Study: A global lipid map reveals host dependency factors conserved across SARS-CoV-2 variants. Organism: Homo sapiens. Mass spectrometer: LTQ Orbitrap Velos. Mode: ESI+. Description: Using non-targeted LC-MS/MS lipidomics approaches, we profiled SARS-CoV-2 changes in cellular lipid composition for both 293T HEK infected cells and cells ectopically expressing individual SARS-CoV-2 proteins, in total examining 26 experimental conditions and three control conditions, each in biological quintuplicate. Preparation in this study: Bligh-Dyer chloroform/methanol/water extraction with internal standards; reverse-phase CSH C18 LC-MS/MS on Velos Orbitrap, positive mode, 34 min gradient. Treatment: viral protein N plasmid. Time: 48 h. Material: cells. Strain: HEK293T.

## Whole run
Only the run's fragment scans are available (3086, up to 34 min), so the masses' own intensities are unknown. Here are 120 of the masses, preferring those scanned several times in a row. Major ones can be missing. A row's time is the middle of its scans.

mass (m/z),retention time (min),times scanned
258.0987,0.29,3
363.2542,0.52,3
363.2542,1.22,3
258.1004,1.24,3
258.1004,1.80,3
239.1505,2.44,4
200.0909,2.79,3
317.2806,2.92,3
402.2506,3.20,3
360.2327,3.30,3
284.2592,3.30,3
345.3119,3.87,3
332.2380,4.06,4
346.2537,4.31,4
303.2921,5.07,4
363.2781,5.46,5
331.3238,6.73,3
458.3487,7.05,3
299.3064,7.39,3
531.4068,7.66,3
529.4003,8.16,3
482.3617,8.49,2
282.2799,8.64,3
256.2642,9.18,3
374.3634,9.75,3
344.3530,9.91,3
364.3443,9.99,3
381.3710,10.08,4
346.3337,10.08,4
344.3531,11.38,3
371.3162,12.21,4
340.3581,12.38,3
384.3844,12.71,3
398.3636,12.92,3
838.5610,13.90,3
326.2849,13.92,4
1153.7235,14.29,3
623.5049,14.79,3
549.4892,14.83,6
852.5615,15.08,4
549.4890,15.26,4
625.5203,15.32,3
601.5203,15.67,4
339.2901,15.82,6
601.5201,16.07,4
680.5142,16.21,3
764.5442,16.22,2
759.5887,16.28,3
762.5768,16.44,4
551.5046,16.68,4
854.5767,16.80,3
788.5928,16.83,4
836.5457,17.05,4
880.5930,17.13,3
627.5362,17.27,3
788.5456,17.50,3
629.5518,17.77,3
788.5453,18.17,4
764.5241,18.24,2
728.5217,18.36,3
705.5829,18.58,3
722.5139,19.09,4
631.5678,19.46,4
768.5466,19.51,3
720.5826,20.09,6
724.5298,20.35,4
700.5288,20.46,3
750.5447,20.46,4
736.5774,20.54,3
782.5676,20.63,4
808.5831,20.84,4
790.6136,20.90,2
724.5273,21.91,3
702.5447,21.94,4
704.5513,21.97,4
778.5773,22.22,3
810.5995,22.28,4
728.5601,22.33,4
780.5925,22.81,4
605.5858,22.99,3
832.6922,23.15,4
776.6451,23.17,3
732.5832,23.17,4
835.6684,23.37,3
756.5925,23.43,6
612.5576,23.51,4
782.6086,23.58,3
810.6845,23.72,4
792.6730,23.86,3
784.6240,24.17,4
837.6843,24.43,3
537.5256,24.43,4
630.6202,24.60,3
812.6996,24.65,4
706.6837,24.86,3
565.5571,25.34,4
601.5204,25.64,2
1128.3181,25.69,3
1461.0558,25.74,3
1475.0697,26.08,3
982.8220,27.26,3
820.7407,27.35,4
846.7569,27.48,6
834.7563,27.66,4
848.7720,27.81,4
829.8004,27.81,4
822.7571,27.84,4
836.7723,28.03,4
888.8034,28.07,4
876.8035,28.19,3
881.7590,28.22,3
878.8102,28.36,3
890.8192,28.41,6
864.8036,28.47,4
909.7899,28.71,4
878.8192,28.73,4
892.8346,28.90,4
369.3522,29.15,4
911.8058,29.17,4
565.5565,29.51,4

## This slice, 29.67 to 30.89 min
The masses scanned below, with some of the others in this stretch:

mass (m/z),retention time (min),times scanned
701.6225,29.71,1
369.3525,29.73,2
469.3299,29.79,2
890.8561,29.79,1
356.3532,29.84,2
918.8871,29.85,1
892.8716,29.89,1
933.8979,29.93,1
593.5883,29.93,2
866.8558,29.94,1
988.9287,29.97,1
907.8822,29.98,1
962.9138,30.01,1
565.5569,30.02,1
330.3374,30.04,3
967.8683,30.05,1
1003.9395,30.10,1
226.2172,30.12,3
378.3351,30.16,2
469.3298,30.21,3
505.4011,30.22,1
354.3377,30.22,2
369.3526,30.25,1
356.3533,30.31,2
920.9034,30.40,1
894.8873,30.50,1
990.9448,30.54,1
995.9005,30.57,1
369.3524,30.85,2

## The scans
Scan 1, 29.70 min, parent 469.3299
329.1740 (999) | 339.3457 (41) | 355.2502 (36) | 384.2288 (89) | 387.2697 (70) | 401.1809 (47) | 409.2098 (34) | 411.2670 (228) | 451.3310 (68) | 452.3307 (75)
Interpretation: Ion formula probably C28H46NaO4+. Likely class: Benzene and substituted derivatives.
Peak assignments:
- 329.1740 = C18H26NaO4+

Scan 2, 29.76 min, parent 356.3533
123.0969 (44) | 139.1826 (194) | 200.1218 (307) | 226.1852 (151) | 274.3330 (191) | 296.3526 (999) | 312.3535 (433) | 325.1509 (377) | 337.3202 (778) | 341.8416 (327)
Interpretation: Ion formula probably C22H46NO2+. Some main peaks are unassigned, so the spectrum may be mixed.

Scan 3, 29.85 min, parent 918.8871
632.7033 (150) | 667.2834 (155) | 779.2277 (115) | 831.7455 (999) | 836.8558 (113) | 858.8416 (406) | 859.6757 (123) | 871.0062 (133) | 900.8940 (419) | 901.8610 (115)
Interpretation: Ion formula probably C59H116NO5+. A better scan would help confirm this.

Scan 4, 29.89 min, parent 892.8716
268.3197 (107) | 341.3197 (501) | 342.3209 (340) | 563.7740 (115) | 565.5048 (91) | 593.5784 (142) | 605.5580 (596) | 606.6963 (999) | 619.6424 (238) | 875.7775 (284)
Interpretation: Ion formula probably C57H114NO5+.

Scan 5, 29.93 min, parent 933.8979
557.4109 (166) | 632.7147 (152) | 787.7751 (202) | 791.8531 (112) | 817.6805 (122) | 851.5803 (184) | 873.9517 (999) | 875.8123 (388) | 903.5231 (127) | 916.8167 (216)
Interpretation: Ion formula probably C59H117N2O5+. This ion alone may not settle the call.

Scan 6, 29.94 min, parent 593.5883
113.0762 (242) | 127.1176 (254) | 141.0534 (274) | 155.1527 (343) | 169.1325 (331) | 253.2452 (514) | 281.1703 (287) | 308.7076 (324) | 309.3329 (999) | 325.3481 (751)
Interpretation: Ion formula probably C39H77O3+. A better scan would help confirm this. Some main peaks are unassigned, so the spectrum may be mixed.

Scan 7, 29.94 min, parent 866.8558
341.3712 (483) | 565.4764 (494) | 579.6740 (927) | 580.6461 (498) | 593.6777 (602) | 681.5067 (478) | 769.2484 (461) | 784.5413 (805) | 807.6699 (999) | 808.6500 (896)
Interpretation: Ion formula probably C55H112NO5+. A better scan would help confirm this.

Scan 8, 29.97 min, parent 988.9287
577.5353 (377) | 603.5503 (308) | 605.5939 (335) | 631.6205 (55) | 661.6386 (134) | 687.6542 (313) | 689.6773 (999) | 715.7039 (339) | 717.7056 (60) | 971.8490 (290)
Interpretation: Composition C63H122NO6+; not identified further. A better scan would help confirm this.

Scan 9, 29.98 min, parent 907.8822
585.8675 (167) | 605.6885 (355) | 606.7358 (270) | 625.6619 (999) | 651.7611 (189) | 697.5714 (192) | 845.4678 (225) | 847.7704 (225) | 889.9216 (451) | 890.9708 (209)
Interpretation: Ion formula probably C57H115N2O5+. This ion alone may not settle the call.

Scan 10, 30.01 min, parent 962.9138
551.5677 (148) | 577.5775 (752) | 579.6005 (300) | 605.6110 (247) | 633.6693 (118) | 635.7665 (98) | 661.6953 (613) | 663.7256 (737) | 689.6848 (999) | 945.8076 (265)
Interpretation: Ion formula probably C61H120NO6+.

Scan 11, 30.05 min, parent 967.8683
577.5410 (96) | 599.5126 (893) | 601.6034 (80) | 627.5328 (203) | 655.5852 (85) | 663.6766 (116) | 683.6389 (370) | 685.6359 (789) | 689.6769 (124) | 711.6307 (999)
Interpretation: Ion formula probably C61H116NaO6+.
Peak assignments:
- 627.5328 = C39H72NaO4+
- 685.6359 = C42H85O6+
- 711.6307 = C45H84NaO4+

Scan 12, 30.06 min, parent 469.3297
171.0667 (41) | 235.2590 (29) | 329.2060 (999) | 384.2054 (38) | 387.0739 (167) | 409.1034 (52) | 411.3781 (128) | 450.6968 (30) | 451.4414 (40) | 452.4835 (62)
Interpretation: Ion formula probably C28H46NaO4+. A better scan would help confirm this.

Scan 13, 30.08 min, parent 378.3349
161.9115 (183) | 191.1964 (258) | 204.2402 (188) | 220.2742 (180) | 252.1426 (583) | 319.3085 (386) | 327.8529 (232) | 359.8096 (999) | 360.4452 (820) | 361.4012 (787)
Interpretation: Composition C22H45NNaO2+; not identified further. This ion alone may not settle the call. Some main peaks are unassigned, so the spectrum may be mixed.

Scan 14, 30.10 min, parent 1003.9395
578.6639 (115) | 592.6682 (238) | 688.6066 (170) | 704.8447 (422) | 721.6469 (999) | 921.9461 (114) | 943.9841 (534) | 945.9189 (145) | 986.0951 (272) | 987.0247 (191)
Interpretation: Ion formula probably C63H123N2O6+. This ion alone may not settle the call.

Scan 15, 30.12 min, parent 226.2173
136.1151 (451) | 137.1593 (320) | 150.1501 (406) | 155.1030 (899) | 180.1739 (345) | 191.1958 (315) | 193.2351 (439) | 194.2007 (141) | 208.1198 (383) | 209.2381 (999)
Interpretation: Ion formula probably C14H28NO+. A better scan would help confirm this. Some main peaks are unassigned, so the spectrum may be mixed.

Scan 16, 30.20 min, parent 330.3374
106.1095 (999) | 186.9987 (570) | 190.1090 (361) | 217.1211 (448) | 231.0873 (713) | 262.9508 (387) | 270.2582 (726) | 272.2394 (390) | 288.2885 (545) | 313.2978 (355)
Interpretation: Ion formula probably C20H44NO2+. Some main peaks are unassigned, so the spectrum may be mixed.

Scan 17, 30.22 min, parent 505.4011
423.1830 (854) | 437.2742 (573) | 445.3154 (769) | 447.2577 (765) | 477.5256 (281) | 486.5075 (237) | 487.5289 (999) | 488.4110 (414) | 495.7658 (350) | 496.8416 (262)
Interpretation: Ion formula probably C30H53N2O4+. A better scan would help confirm this. Some main peaks are unassigned, so the spectrum may be mixed.

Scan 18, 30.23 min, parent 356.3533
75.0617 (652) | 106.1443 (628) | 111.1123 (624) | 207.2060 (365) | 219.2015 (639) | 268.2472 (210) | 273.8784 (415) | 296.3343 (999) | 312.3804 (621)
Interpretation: Composition C22H46NO2+; not identified further. Some main peaks are unassigned, so the spectrum may be mixed.

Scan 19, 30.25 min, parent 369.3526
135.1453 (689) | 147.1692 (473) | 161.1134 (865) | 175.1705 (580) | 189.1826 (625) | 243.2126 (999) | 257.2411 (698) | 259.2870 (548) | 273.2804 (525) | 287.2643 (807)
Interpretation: Ion formula probably C27H45+. Some main peaks are unassigned, so the spectrum may be mixed.

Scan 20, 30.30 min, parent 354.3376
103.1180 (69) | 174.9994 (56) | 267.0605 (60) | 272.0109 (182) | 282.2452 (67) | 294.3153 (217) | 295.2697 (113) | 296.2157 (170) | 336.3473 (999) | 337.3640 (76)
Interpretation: Ion formula probably C22H44NO2+. Some main peaks are unassigned, so the spectrum may be mixed.

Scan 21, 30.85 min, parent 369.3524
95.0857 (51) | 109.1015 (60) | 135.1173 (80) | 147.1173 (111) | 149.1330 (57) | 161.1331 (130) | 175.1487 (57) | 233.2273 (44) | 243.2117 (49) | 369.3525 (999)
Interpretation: Composition C27H45+; not identified further.
Peak assignments:
- 95.0857 = C7H11+
- 109.1015 = C8H13+
- 135.1173 = C10H15+
- 147.1173 = C11H15+
- 149.1330 = C11H17+
- 161.1331 = C12H17+
- 175.1487 = C13H19+
- 233.2273 = C17H29+
- 243.2117 = C18H27+
- 369.3525 = C27H45+ precursor

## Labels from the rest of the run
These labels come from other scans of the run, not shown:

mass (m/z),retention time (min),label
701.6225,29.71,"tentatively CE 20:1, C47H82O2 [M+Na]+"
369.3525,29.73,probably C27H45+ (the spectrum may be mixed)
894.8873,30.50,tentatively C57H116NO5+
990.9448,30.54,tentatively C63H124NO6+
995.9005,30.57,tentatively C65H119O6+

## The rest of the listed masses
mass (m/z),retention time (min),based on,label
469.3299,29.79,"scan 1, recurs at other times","tentatively C28H46NaO4+ (perhaps background, or a peak's tail)"
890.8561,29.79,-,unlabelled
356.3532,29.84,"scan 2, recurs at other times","tentatively C22H46NO2+ (the spectrum may be mixed) (perhaps background, or a peak's tail)"
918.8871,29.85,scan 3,tentatively C59H116NO5+
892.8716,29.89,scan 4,tentatively C57H114NO5+
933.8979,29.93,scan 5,tentatively C59H117N2O5+
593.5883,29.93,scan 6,tentatively C39H77O3+ (the spectrum may be mixed)
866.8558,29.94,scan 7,tentatively C55H112NO5+
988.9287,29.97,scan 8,probably C63H122NO6+
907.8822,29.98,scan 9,tentatively C57H115N2O5+
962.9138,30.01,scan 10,tentatively C61H120NO6+
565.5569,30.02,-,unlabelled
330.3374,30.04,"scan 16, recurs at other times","tentatively C20H44NO2+ (the spectrum may be mixed) (perhaps background, or a peak's tail)"
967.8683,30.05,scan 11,tentatively C61H116NaO6+
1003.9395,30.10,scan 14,tentatively C63H123N2O6+
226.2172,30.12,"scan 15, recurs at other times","tentatively C14H28NO+ (the spectrum may be mixed) (perhaps background, or a peak's tail)"
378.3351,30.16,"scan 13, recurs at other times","probably C22H45NNaO2+ (the spectrum may be mixed) (perhaps background, or a peak's tail)"
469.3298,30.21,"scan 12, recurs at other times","tentatively C28H46NaO4+ (perhaps background, or a peak's tail)"
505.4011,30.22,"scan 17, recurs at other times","tentatively C30H53N2O4+ (the spectrum may be mixed) (perhaps background, or a peak's tail)"
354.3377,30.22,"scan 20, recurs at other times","tentatively C22H44NO2+ (the spectrum may be mixed) (perhaps background, or a peak's tail)"
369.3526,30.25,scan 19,tentatively C27H45+ (the spectrum may be mixed)
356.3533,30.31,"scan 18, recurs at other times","probably C22H46NO2+ (the spectrum may be mixed) (perhaps background, or a peak's tail)"
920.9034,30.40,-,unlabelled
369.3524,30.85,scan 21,C27H45+